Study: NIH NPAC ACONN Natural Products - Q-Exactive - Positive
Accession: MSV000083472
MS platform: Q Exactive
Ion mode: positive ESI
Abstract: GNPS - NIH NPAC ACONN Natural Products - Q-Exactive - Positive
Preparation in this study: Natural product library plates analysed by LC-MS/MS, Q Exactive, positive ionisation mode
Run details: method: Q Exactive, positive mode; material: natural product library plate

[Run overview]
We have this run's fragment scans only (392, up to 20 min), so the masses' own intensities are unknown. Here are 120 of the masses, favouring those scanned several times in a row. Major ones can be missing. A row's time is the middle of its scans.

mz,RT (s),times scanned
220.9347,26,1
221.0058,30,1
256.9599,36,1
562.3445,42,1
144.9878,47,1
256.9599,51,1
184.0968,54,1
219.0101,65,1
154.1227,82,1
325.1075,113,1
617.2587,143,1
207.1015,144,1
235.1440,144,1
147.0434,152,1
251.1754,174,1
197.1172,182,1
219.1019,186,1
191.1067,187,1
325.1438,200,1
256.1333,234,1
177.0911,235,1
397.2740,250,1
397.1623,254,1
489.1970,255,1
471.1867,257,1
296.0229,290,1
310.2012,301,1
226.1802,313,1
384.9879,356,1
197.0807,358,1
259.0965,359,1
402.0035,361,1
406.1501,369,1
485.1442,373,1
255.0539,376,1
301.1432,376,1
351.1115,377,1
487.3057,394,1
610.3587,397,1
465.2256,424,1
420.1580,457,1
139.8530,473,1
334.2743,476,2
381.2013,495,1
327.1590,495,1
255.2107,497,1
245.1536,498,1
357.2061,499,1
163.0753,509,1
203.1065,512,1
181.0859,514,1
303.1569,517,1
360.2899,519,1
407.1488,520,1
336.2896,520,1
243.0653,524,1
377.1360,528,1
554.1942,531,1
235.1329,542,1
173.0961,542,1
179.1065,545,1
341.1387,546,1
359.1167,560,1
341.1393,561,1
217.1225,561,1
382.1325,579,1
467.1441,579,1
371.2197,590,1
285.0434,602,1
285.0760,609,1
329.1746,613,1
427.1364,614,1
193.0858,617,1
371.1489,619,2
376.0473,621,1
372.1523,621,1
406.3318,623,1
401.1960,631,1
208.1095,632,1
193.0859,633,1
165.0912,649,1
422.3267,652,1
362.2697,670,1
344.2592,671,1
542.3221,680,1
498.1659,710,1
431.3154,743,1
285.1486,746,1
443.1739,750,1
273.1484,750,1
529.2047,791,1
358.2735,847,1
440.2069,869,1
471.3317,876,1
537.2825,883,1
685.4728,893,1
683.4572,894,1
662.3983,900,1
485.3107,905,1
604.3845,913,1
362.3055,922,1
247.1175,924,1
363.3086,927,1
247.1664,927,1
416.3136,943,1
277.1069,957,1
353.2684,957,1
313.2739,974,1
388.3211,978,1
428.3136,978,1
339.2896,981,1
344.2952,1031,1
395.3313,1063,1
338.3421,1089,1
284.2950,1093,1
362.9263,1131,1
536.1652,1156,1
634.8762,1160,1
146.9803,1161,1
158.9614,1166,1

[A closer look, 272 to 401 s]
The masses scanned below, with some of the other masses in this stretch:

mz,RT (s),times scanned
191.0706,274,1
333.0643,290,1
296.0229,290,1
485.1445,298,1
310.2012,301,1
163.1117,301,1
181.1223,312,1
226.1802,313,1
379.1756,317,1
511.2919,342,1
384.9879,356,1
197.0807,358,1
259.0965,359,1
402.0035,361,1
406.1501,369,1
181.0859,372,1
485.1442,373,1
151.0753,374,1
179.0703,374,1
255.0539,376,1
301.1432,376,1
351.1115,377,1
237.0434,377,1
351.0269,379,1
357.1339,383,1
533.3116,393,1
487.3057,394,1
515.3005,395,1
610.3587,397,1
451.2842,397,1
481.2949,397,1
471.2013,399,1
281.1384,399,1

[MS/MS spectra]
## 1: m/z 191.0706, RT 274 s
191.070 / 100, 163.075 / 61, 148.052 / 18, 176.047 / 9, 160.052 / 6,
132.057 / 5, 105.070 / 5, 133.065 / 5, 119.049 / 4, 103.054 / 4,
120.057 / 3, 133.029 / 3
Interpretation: Putatively 3,4-Dimethoxycinnamic acid (C11H12O4, [M+H-H2O]+): COc1ccc(C=CC(=O)O)cc1OC. Compound class: Cinnamic acids and derivatives.
Assigned peaks: m/z 103.054 C8H7+ (C3H4O3 lost); m/z 105.070 C8H9+ (C3H2O3 lost); m/z 119.049 C8H7O+ (C3H4O2 lost); m/z 133.029 C8H5O2+ (C3H6O lost); m/z 133.065 C9H9O+ (C2H2O2 lost); m/z 148.052 C9H8O2+•; m/z 160.052 C10H8O2+•; m/z 163.075 C10H11O2+ (CO lost); m/z 176.047 C10H8O3+•; m/z 191.070 C11H11O3+ (precursor)

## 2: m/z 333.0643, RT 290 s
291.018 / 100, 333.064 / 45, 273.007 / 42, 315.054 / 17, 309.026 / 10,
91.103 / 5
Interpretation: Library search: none. Candidate ion formulas, none certain: C13H17O8S+ 0.73. The first would be C13H16O8S as [M+H]+. Assuming C13H17O8S+: peaks explained: 315.054 C13H15O7S+, 291.018 C10H11O8S+, 273.007 C10H9O7S+. Losses from the precursor: H2O to 315.054, C3H6 to 291.018.

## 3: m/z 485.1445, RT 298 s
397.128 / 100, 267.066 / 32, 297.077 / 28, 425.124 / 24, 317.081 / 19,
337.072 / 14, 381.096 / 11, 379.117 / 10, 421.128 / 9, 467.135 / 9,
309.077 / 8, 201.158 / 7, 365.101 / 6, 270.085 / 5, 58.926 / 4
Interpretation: Best ion formula, uncertain: C25H25O10+.
Assigned peaks: m/z 267.066 C16H11O4+; m/z 317.081 C20H13O4+ (C5H12O6 lost); m/z 337.072 C19H13O6+ (C6H12O4 lost); m/z 365.101 C21H17O6+ (C4H8O4 lost); m/z 379.117 C22H19O6+ (C3H6O4 lost); m/z 381.096 C21H17O7+ (C4H8O3 lost); m/z 397.128 C22H21O7+ (C3H4O3 lost); m/z 421.128 C24H21O7+ (CH2O2 + H2O lost); m/z 425.124 C23H21O8+ (C2H4O2 lost); m/z 467.135 C25H23O9+ (H2O lost)

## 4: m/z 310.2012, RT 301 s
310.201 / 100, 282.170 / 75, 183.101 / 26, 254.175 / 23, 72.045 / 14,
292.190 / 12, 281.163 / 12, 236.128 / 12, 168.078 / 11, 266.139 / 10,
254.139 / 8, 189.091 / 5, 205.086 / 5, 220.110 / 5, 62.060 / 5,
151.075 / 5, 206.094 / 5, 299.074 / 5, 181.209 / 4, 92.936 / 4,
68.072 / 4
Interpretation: Ion formula C17H28NO4+; adduct and structure open.
Assigned peaks: m/z 62.060 C2H8NO+; m/z 72.045 C3H6NO+; m/z 151.075 C9H11O2+ (C8H17NO2 lost); m/z 168.078 C9H12O3+•; m/z 183.101 C10H15O3+ (C7H13NO lost); m/z 236.128 C13H18NO3+ (C4H10O lost); m/z 254.139 C13H20NO4+ (C4H8 lost); m/z 254.175 C14H24NO3+ (C3H4O lost); m/z 266.139 C14H20NO4+ (C3H8 lost); m/z 281.163 C15H23NO4+•; m/z 282.170 C15H24NO4+ (C2H4 lost); m/z 292.190 C17H26NO3+ (H2O lost); m/z 310.201 C17H28NO4+ (precursor)

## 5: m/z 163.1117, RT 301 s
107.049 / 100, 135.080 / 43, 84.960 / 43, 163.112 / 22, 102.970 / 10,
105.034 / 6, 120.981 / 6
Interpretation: Ion formula C11H15O+; adduct and structure open.
Assigned peaks: m/z 105.034 C7H5O+ (C4H10 lost); m/z 107.049 C7H7O+ (C4H8 lost); m/z 135.080 C9H11O+ (C2H4 lost); m/z 163.112 C11H15O+ (precursor)

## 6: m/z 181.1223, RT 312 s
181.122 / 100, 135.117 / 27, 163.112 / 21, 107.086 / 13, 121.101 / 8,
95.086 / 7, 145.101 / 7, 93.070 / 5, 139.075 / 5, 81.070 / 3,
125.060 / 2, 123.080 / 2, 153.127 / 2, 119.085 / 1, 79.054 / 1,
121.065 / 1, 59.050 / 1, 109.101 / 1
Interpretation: [M+H]+ of Dihydroactinidiolide (C11H16O2); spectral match. CC1(C)CCCC2(C)OC(=O)C=C12. (Organoheterocyclic compounds > Benzofurans).
Assigned peaks: m/z 59.050 C3H7O+ (C8H10O lost); m/z 79.054 C6H7+ (C5H10O2 lost); m/z 81.070 C6H9+ (C5H8O2 lost); m/z 93.070 C7H9+ (C4H8O2 lost); m/z 95.086 C7H11+ (C4H6O2 lost); m/z 107.086 C8H11+ (C3H6O2 lost); m/z 109.101 C8H13+ (C3H4O2 lost); m/z 119.085 C9H11+ (C2H6O2 lost); m/z 121.065 C8H9O+ (C3H8O lost); m/z 121.101 C9H13+ (C2H4O2 lost); m/z 123.080 C8H11O+ (C3H6O lost); m/z 125.060 C7H9O2+ (C4H8 lost); m/z 135.117 C10H15+ (CH2O2 lost); m/z 139.075 C8H11O2+ (C3H6 lost); m/z 145.101 C11H13+ (2 H2O lost); m/z 153.127 C10H17O+ (CO lost); m/z 163.112 C11H15O+ (H2O lost); m/z 181.122 C11H17O2+ (precursor)

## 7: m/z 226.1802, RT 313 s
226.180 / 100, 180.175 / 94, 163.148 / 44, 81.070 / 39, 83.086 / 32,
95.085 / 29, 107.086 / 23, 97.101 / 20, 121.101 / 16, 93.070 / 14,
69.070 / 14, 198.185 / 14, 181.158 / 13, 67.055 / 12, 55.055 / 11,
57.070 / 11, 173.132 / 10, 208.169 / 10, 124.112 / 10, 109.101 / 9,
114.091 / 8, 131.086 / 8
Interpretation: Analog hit: FA 13:1;O2 | [M+H-H2O]+ | delta -0.9840 | +HN -O. 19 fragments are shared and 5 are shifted. Ion formula C13H24NO2+. Reads as O replaced by NH (such as acid to amide). The link is tentative.
Assigned peaks: m/z 55.055 C4H7+ (C9H17NO2 lost); m/z 57.070 C4H9+ (C9H15NO2 lost); m/z 67.055 C5H7+ (C8H17NO2 lost); m/z 69.070 C5H9+ (C8H15NO2 lost); m/z 81.070 C6H9+ (C7H15NO2 lost); m/z 83.086 C6H11+ (C7H13NO2 lost); m/z 93.070 C7H9+ (C6H15NO2 lost); m/z 95.085 C7H11+ (C6H13NO2 lost); m/z 97.101 C7H13+ (C6H11NO2 lost); m/z 107.086 C8H11+ (C5H13NO2 lost); m/z 109.101 C8H13+ (C5H11NO2 lost); m/z 114.091 C6H12NO+ (C7H12O lost); m/z 121.101 C9H13+ (C4H11NO2 lost); m/z 124.112 C8H14N+ (C5H10O2 lost); m/z 163.148 C12H19+ (CH5NO2 lost); m/z 180.175 C12H22N+ (CH2O2 lost); m/z 181.158 C12H21O+ (CH3NO lost); m/z 226.180 C13H24NO2+ (precursor)

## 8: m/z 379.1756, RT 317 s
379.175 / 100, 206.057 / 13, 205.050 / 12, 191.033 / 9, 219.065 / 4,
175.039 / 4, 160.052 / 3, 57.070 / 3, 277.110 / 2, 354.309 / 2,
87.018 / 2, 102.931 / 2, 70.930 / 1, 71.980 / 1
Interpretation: Level 2: [1,3-dihydroxy-1-(7-methoxy-2-oxochromen-6-yl)-3-methylbutan-2-yl] 3-methylbutanoate | C20H26O7 | [M+H]+ | COc1cc2oc(=O)ccc2cc1C(O)C(OC(=O)CC(C)C)C(C)(C)O. Belongs to Coumarins and derivatives.
Assigned peaks: m/z 57.070 C4H9+ (*CC(C)C); m/z 160.052 C10H8O2+•; m/z 175.039 C10H7O3+ (*c1cc2ccc(=O)oc2cc1OC); m/z 191.033 C10H7O4+ (C10H20O3 lost); m/z 205.050 C11H9O4+ (*C(O)c1cc2ccc(=O)oc2cc1OC); m/z 206.057 C11H10O4+•; m/z 219.065 C12H11O4+ (C8H16O3 lost); m/z 379.175 C20H27O7+ (precursor)

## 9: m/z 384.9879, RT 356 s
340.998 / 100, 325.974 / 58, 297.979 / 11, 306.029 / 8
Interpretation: Likely formula C16H10Cl2O7 ([M+H]+, ion C16H11Cl2O7+).
Assigned peaks: m/z 297.979 C13H8Cl2O4+•; m/z 325.974 C14H8Cl2O5+•; m/z 340.998 C15H11Cl2O5+ (CO2 lost)
Possible structures for C16H10Cl2O7 [M+H]+ (probability): Erdin, COC1=CC(=O)C=C(C(=O)O)C12Oc1c(Cl)c(C)c(Cl)c(O)c1C2=O 11%; COC(=O)C1=CC(=O)C=C(OC)C12Oc1c(Cl)cc(Cl)c(O)c1C2=O (in silico) 3%; other 86%

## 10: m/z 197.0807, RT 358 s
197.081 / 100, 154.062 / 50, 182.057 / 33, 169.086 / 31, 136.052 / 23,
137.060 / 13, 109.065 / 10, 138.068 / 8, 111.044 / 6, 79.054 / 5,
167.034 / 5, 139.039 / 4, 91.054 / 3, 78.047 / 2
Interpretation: Likely formula C10H12O4 ([M+H]+, ion C10H13O4+).
Assigned peaks: m/z 79.054 C6H7+ (C4H6O4 lost); m/z 91.054 C7H7+ (C3H6O4 lost); m/z 109.065 C7H9O+ (C3H4O3 lost); m/z 111.044 C6H7O2+ (C4H6O2 lost); m/z 136.052 C8H8O2+•; m/z 137.060 C8H9O2+ (C2H4O2 lost); m/z 138.068 C8H10O2+•; m/z 139.039 C7H7O3+ (C3H6O lost); m/z 154.062 C8H10O3+•; m/z 167.034 C8H7O4+ (C2H6 lost); m/z 169.086 C9H13O3+ (CO lost); m/z 182.057 C9H10O4+•; m/z 197.081 C10H13O4+ (precursor)

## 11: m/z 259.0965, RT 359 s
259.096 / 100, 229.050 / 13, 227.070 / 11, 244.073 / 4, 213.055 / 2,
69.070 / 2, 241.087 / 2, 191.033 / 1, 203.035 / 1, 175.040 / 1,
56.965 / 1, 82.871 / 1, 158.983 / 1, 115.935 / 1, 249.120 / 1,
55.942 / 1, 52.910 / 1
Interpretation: Tentatively Xanthoxyletin, COc1c2c(cc3oc(=O)ccc13)OC(C)(C)C=C2 or a related isomer (C15H14O4, [M+H]+).
Assigned peaks: m/z 69.070 C5H9+ (C10H6O4 lost); m/z 191.033 C10H7O4+ (C5H8 lost); m/z 213.055 C13H9O3+ (C2H6O lost); m/z 227.070 C14H11O3+ (CH4O lost); m/z 229.050 C13H9O4+ (C2H6 lost); m/z 241.087 C15H13O3+ (H2O lost); m/z 244.073 C14H12O4+•; m/z 259.096 C15H15O4+ (precursor)
Possible structures for C15H14O4 [M+H]+ (probability): Xanthoxyletin, COc1c2c(cc3oc(=O)ccc13)OC(C)(C)C=C2 28%; other 72%

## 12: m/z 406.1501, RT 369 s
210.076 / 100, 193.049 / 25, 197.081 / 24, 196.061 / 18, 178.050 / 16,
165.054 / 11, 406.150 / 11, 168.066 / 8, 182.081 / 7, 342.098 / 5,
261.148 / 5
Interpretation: Best ion formula, uncertain: C20H24NO8+.
Assigned peaks: m/z 165.054 C9H9O3+; m/z 168.066 C8H10NO3+; m/z 178.050 C9H8NO3+; m/z 182.081 C9H12NO3+; m/z 193.049 C10H9O4+; m/z 196.061 C9H10NO4+; m/z 197.081 C10H13O4+; m/z 210.076 C10H12NO4+ (C10H12O4 lost); m/z 261.148 C16H21O3+ (C4H3NO5 lost); m/z 342.098 C18H16NO6+; m/z 406.150 C20H24NO8+ (precursor)

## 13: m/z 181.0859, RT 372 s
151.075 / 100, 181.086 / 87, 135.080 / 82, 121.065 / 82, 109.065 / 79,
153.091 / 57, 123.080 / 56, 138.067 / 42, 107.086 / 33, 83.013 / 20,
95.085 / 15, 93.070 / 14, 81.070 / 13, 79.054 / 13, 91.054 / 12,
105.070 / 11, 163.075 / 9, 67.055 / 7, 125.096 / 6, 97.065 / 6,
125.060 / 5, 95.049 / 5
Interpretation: Ion formula C10H13O3+; adduct and structure open.
Assigned peaks: m/z 67.055 C5H7+ (C5H6O3 lost); m/z 79.054 C6H7+ (C4H6O3 lost); m/z 81.070 C6H9+ (C4H4O3 lost); m/z 83.013 C4H3O2+ (C6H10O lost); m/z 91.054 C7H7+ (C3H6O3 lost); m/z 93.070 C7H9+ (C3H4O3 lost); m/z 95.049 C6H7O+ (C4H6O2 lost); m/z 95.085 C7H11+ (C3H2O3 lost); m/z 97.065 C6H9O+ (C4H4O2 lost); m/z 105.070 C8H9+ (C2H4O3 lost); m/z 107.086 C8H11+ (C2H2O3 lost); m/z 109.065 C7H9O+ (C3H4O2 lost); m/z 121.065 C8H9O+ (C2H4O2 lost); m/z 123.080 C8H11O+ (C2H2O2 lost); m/z 125.060 C7H9O2+ (C3H4O lost); m/z 125.096 C8H13O+ (C2O2 lost); m/z 135.080 C9H11O+ (CH2O2 lost); m/z 138.067 C8H10O2+•; m/z 151.075 C9H11O2+ (CH2O lost); m/z 153.091 C9H13O2+ (CO lost); m/z 163.075 C10H11O2+ (H2O lost); m/z 181.086 C10H13O3+ (precursor)

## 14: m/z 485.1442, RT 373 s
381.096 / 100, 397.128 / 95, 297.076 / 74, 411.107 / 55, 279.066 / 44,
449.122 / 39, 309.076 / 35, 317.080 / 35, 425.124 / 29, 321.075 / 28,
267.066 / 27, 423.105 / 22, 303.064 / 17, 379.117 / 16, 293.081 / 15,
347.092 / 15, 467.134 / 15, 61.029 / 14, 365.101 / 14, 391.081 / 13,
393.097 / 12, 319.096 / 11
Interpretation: Ion formula C25H25O10+; adduct and structure open.
Assigned peaks: m/z 61.029 C2H5O2+; m/z 267.066 C16H11O4+; m/z 279.066 C17H11O4+; m/z 293.081 C18H13O4+ (C7H12O6 lost); m/z 297.076 C17H13O5+ (C8H12O5 lost); m/z 303.064 C19H11O4+ (C6H14O6 lost); m/z 309.076 C18H13O5+ (C7H12O5 lost); m/z 317.080 C20H13O4+ (C5H12O6 lost); m/z 319.096 C20H15O4+ (C5H10O6 lost); m/z 321.075 C19H13O5+ (C6H12O5 lost); m/z 347.092 C21H15O5+ (C4H10O5 lost); m/z 365.101 C21H17O6+ (C4H8O4 lost); m/z 379.117 C22H19O6+ (C3H6O4 lost); m/z 381.096 C21H17O7+ (C4H8O3 lost); m/z 391.081 C22H15O7+; m/z 393.097 C22H17O7+ (C3H8O3 lost); m/z 397.128 C22H21O7+ (C3H4O3 lost); m/z 411.107 C22H19O8+ (C3H6O2 lost); m/z 425.124 C23H21O8+ (C2H4O2 lost); m/z 449.122 C25H21O8+ (2 H2O lost); m/z 467.134 C25H23O9+ (H2O lost)

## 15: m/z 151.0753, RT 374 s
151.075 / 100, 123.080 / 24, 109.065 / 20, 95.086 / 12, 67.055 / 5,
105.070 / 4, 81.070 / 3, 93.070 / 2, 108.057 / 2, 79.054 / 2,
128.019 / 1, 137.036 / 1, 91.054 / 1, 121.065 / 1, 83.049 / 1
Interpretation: Ion formula C9H11O2+; adduct and structure open.
Assigned peaks: m/z 67.055 C5H7+ (C4H4O2 lost); m/z 79.054 C6H7+ (C3H4O2 lost); m/z 81.070 C6H9+ (C3H2O2 lost); m/z 83.049 C5H7O+ (C4H4O lost); m/z 91.054 C7H7+ (C2H4O2 lost); m/z 93.070 C7H9+ (C2H2O2 lost); m/z 95.086 C7H11+ (C2O2 lost); m/z 105.070 C8H9+ (CH2O2 lost); m/z 109.065 C7H9O+ (C2H2O lost); m/z 121.065 C8H9O+ (CH2O lost); m/z 123.080 C8H11O+ (CO lost); m/z 151.075 C9H11O2+ (precursor)

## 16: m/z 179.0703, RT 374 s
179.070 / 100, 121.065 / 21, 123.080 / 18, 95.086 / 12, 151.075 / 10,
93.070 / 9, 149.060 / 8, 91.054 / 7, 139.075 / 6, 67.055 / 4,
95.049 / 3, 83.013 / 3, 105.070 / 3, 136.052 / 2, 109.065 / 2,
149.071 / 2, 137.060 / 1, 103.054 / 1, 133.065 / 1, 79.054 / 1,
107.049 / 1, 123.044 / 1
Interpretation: Ion formula C10H11O3+; adduct and structure open.
Assigned peaks: m/z 67.055 C5H7+ (C5H4O3 lost); m/z 79.054 C6H7+ (C4H4O3 lost); m/z 83.013 C4H3O2+ (C6H8O lost); m/z 91.054 C7H7+ (C3H4O3 lost); m/z 93.070 C7H9+ (C3H2O3 lost); m/z 95.049 C6H7O+ (C4H4O2 lost); m/z 95.086 C7H11+ (C3O3 lost); m/z 103.054 C8H7+ (C2H4O3 lost); m/z 105.070 C8H9+ (C2H2O3 lost); m/z 107.049 C7H7O+ (C3H4O2 lost); m/z 109.065 C7H9O+ (C3H2O2 lost); m/z 121.065 C8H9O+ (C2H2O2 lost); m/z 123.044 C7H7O2+ (C3H4O lost); m/z 123.080 C8H11O+ (C2O2 lost); m/z 133.065 C9H9O+ (CH2O2 lost); m/z 136.052 C8H8O2+•; m/z 137.060 C8H9O2+ (C2H2O lost); m/z 149.060 C9H9O2+ (CH2O lost); m/z 151.075 C9H11O2+ (CO lost); m/z 179.070 C10H11O3+ (precursor)

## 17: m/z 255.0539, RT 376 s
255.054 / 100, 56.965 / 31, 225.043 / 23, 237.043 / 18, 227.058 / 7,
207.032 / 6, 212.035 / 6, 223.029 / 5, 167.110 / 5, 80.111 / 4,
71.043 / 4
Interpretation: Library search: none. No formula scored well. Losses from the precursor: H2O to 237.043, CO to 227.058, CH2O to 225.043, CH4O to 223.029.

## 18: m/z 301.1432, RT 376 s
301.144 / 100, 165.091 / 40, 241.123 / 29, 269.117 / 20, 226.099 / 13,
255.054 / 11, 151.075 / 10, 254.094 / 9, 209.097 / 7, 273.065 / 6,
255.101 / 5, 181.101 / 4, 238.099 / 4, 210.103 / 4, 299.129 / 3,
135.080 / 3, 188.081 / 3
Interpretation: Best ion formula, uncertain: C18H21O4+.
Assigned peaks: m/z 135.080 C9H11O+ (C9H10O3 lost); m/z 151.075 C9H11O2+ (C9H10O2 lost); m/z 165.091 C10H13O2+ (C8H8O2 lost); m/z 181.101 C14H13+ (C4H8O4 lost); m/z 209.097 C15H13O+ (C3H8O3 lost); m/z 210.103 C15H14O+•; m/z 226.099 C15H14O2+•; m/z 238.099 C16H14O2+•; m/z 241.123 C16H17O2+ (C2H4O2 lost); m/z 254.094 C16H14O3+•; m/z 255.101 C16H15O3+ (C2H6O lost); m/z 269.117 C17H17O3+ (CH4O lost); m/z 301.144 C18H21O4+ (precursor)

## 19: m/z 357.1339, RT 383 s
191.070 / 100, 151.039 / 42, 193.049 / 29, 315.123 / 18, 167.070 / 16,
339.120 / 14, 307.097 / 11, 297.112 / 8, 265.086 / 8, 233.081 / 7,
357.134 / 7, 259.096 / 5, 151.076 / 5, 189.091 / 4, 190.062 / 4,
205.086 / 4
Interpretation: Ion formula C20H21O6+; adduct and structure open.
Assigned peaks: m/z 151.039 C8H7O3+; m/z 151.076 C9H11O2+; m/z 167.070 C9H11O3+ (C11H10O3 lost); m/z 189.091 C12H13O2+ (C8H8O4 lost); m/z 191.070 C11H11O3+ (C9H10O3 lost); m/z 193.049 C10H9O4+ (C10H12O2 lost); m/z 205.086 C12H13O3+ (C8H8O3 lost); m/z 233.081 C13H13O4+ (C7H8O2 lost); m/z 259.096 C15H15O4+ (C5H6O2 lost); m/z 265.086 C17H13O3+ (C3H8O3 lost); m/z 297.112 C18H17O4+ (C2H4O2 lost); m/z 307.097 C19H15O4+; m/z 315.123 C18H19O5+ (C2H2O lost); m/z 357.134 C20H21O6+ (precursor)

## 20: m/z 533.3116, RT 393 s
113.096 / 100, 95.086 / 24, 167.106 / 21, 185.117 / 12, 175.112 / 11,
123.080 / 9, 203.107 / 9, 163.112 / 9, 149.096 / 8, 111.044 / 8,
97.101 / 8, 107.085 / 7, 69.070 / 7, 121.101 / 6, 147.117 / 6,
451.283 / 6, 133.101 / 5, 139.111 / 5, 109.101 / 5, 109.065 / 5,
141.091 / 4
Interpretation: Ion formula C30H45O8+; adduct and structure open. Class: Steroids and steroid derivatives.
Assigned peaks: m/z 69.070 C5H9+; m/z 95.086 C7H11+; m/z 97.101 C7H13+; m/z 107.085 C8H11+; m/z 109.065 C7H9O+; m/z 109.101 C8H13+; m/z 111.044 C6H7O2+; m/z 113.096 C7H13O+; m/z 121.101 C9H13+; m/z 123.080 C8H11O+; m/z 133.101 C10H13+; m/z 139.111 C9H15O+; m/z 141.091 C8H13O2+; m/z 147.117 C11H15+; m/z 149.096 C10H13O+; m/z 163.112 C11H15O+; m/z 167.106 C10H15O2+; m/z 175.112 C12H15O+; m/z 185.117 C10H17O3+; m/z 203.107 C13H15O2+; m/z 451.283 C29H39O4+

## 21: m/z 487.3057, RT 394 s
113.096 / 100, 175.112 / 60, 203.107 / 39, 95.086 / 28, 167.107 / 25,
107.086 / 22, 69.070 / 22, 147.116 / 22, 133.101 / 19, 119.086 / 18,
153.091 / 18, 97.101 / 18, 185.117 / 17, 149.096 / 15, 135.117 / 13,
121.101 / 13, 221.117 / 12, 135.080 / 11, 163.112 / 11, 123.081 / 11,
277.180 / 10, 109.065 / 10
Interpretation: Ion formula C29H43O6+; adduct and structure open.
Assigned peaks: m/z 69.070 C5H9+; m/z 95.086 C7H11+; m/z 97.101 C7H13+; m/z 107.086 C8H11+; m/z 109.065 C7H9O+; m/z 113.096 C7H13O+; m/z 119.086 C9H11+; m/z 121.101 C9H13+; m/z 123.081 C8H11O+; m/z 133.101 C10H13+; m/z 135.080 C9H11O+; m/z 135.117 C10H15+; m/z 147.116 C11H15+; m/z 149.096 C10H13O+; m/z 153.091 C9H13O2+; m/z 163.112 C11H15O+; m/z 167.107 C10H15O2+; m/z 175.112 C12H15O+; m/z 185.117 C10H17O3+; m/z 203.107 C13H15O2+; m/z 221.117 C13H17O3+; m/z 277.180 C17H25O3+

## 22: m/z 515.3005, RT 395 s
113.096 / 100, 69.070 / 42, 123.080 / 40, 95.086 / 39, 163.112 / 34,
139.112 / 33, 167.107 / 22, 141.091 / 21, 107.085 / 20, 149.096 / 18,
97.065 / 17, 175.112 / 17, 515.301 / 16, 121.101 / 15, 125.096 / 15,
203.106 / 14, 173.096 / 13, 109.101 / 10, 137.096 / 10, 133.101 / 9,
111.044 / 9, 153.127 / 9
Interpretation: Ion formula C30H43O7+; adduct and structure open. Class: Steroids and steroid derivatives.
Assigned peaks: m/z 69.070 C5H9+; m/z 95.086 C7H11+; m/z 97.065 C6H9O+; m/z 107.085 C8H11+; m/z 109.101 C8H13+; m/z 111.044 C6H7O2+; m/z 113.096 C7H13O+; m/z 121.101 C9H13+; m/z 123.080 C8H11O+; m/z 125.096 C8H13O+; m/z 133.101 C10H13+; m/z 137.096 C9H13O+; m/z 139.112 C9H15O+; m/z 141.091 C8H13O2+; m/z 149.096 C10H13O+; m/z 153.127 C10H17O+; m/z 163.112 C11H15O+; m/z 167.107 C10H15O2+; m/z 173.096 C12H13O+; m/z 175.112 C12H15O+; m/z 515.301 C30H43O7+ (precursor)

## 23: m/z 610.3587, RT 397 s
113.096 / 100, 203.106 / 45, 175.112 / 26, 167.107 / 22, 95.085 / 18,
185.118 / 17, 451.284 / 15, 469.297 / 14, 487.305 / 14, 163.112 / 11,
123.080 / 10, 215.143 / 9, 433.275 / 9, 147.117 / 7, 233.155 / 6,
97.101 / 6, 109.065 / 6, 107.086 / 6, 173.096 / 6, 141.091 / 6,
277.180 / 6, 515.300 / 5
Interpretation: [M+NH4]+ of C32H48O10, probably CC(=O)OC(C)(C)CCC(=O)C(C)(O)C1C(O)CC2(C)C3CC=C(C(C)(C)C(=O)O)C(CC(=O)O)C3(C)C(=O)CC12C. Class: Prenol lipids.
Assigned peaks: m/z 95.085 C7H11+; m/z 97.101 C7H13+; m/z 107.086 C8H11+; m/z 109.065 C7H9O+; m/z 113.096 C7H13O+; m/z 123.080 C8H11O+; m/z 141.091 C8H13O2+; m/z 147.117 C11H15+; m/z 163.112 C11H15O+; m/z 167.107 C10H15O2+; m/z 173.096 C12H13O+; m/z 175.112 C12H15O+; m/z 185.118 C10H17O3+; m/z 203.106 C13H15O2+; m/z 215.143 C15H19O+; m/z 233.155 C15H21O2+; m/z 277.180 C17H25O3+; m/z 433.275 C29H37O3+; m/z 451.284 C29H39O4+; m/z 487.305 C29H43O6+ (C3H9NO4 lost); m/z 515.300 C30H43O7+
Possible structures for C32H48O10 [M+NH4]+ (probability): CC(=O)OC(C)(C)CCC(=O)C(C)(O)C1C(O)CC2(C)C3CC=C(C(C)(C)C(=O)O)C(CC(=O)O)C3(C)C(=O)CC12C 78%; other 22%

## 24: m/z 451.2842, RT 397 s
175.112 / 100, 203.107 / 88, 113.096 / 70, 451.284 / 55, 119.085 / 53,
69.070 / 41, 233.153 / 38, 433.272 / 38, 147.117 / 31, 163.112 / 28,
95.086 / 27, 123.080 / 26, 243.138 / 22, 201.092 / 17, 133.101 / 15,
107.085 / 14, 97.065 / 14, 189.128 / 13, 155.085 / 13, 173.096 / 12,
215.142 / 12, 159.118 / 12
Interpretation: Ion formula C29H39O4+; adduct and structure open.
Assigned peaks: m/z 69.070 C5H9+; m/z 95.086 C7H11+; m/z 97.065 C6H9O+; m/z 107.085 C8H11+; m/z 113.096 C7H13O+; m/z 119.085 C9H11+; m/z 123.080 C8H11O+; m/z 133.101 C10H13+; m/z 147.117 C11H15+; m/z 155.085 C12H11+; m/z 163.112 C11H15O+; m/z 173.096 C12H13O+; m/z 175.112 C12H15O+; m/z 189.128 C13H17O+; m/z 201.092 C13H13O2+; m/z 203.107 C13H15O2+; m/z 215.142 C15H19O+; m/z 233.153 C15H21O2+; m/z 243.138 C16H19O2+; m/z 451.284 C29H39O4+ (precursor)

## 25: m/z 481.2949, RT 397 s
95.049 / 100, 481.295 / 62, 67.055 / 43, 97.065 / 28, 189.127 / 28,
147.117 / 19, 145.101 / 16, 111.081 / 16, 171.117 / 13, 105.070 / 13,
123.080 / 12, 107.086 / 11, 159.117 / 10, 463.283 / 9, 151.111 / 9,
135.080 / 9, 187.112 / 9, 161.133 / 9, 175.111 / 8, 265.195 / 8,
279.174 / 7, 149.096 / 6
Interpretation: Ion formula C30H41O5+; adduct and structure open. Class: Steroids and steroid derivatives.
Assigned peaks: m/z 67.055 C5H7+; m/z 95.049 C6H7O+; m/z 97.065 C6H9O+; m/z 105.070 C8H9+; m/z 107.086 C8H11+; m/z 111.081 C7H11O+; m/z 123.080 C8H11O+; m/z 135.080 C9H11O+; m/z 145.101 C11H13+; m/z 147.117 C11H15+; m/z 149.096 C10H13O+; m/z 151.111 C10H15O+; m/z 159.117 C12H15+; m/z 161.133 C12H17+; m/z 171.117 C13H15+; m/z 175.111 C12H15O+; m/z 187.112 C13H15O+; m/z 189.127 C13H17O+; m/z 265.195 C20H25+; m/z 279.174 C20H23O+; m/z 463.283 C30H39O4+ (H2O lost); m/z 481.295 C30H41O5+ (precursor)

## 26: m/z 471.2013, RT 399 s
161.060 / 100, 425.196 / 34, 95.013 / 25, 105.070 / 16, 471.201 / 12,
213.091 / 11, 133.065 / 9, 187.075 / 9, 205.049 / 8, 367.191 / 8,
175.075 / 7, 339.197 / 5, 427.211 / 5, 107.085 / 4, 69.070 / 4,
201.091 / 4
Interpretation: Putatively Limonin (C26H30O8, [M+H]+): c1cocc1C1OC(=O)C2OC23C1(C)CCC1C24COC(=O)CC2OC(C)(C)C4CC(=O)C13C No standard was run, so an isomer is possible. (Lipids and lipid-like molecules / Prenol lipids).
Assigned peaks: m/z 69.070 C5H9+; m/z 95.013 C5H3O2+; m/z 105.070 C8H9+; m/z 107.085 C8H11+; m/z 133.065 C9H9O+; m/z 161.060 C10H9O2+; m/z 175.075 C11H11O2+; m/z 187.075 C12H11O2+; m/z 201.091 C13H13O2+; m/z 205.049 C11H9O4+; m/z 213.091 C14H13O2+; m/z 367.191 C23H27O4+ (C3H4O4 lost); m/z 425.196 C25H29O6+ (CH2O2 lost); m/z 427.211 C25H31O6+ (CO2 lost); m/z 471.201 C26H31O8+ (precursor)

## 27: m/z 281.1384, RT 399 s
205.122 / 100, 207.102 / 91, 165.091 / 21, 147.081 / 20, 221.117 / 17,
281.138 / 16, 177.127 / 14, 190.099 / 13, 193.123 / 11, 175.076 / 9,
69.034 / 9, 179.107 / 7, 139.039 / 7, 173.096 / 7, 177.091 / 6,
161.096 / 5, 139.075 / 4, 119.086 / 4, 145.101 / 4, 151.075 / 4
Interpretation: Ion formula C15H21O5+; adduct and structure open.
Assigned peaks: m/z 69.034 C4H5O+; m/z 119.086 C9H11+ (C6H10O5 lost); m/z 139.039 C7H7O3+ (C8H14O2 lost); m/z 139.075 C8H11O2+ (C7H10O3 lost); m/z 145.101 C11H13+ (C4H8O5 lost); m/z 147.081 C10H11O+ (C5H10O4 lost); m/z 151.075 C9H11O2+ (C6H10O3 lost); m/z 161.096 C11H13O+ (C4H8O4 lost); m/z 165.091 C10H13O2+ (C5H8O3 lost); m/z 173.096 C12H13O+ (C3H8O4 lost); m/z 175.076 C11H11O2+ (C4H10O3 lost); m/z 177.091 C11H13O2+ (C4H8O3 lost); m/z 177.127 C12H17O+ (C3H4O4 lost); m/z 179.107 C11H15O2+ (C4H6O3 lost); m/z 190.099 C12H14O2+•; m/z 193.123 C12H17O2+ (C3H4O3 lost); m/z 205.122 C13H17O2+ (C2H4O3 lost); m/z 207.102 C12H15O3+ (C3H6O2 lost); m/z 221.117 C13H17O3+ (C2H4O2 lost); m/z 281.138 C15H21O5+ (precursor)

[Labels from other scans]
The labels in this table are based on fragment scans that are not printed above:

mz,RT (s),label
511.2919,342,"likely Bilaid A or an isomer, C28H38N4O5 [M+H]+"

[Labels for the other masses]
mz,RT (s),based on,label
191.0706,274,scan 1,"putatively 3,4-Dimethoxycinnamic acid, C11H12O4 [M+H-H2O]+"
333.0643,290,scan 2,not assigned
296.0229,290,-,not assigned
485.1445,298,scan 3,tentatively C25H25O10+
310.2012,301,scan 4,C17H28NO4+
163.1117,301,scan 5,C11H15O+
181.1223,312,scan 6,"putatively Dihydroactinidiolide, C11H16O2 [M+H]+"
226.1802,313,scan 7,C13H24NO2+
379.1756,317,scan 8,"putatively [1,3-dihydroxy-1-(7-methoxy-2-oxochromen-6-yl)-3-methylbutan-2-yl] 3-methylbutanoate, C20H26O7 [M+H]+"
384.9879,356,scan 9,probably C16H10Cl2O7 [M+H]+
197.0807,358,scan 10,probably C10H12O4 [M+H]+
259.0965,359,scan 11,"tentatively Xanthoxyletin or an isomer, C15H14O4 [M+H]+"
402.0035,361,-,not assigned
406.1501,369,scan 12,tentatively C20H24NO8+
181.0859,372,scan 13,C10H13O3+
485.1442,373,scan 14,C25H25O10+
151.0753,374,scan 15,C9H11O2+
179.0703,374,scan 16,C10H11O3+
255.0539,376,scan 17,not assigned
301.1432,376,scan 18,tentatively C18H21O4+
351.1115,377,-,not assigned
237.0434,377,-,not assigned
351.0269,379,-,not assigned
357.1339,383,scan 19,C20H21O6+
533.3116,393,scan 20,C30H45O8+
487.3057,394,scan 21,C29H43O6+
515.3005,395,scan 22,C30H43O7+
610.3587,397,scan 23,"likely CC(=O)OC(C)(C)CCC(=O)C(C)(O)C1C(O)CC2(C)C3CC=C(C(C)(C)C(=O)O)C(CC(=O)O)C3(C)C(=O)CC12C, C32H48O10 [M+NH4]+"
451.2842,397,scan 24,C29H39O4+
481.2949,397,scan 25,C30H41O5+
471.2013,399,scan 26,"putatively Limonin, C26H30O8 [M+H]+"
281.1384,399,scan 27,C15H21O5+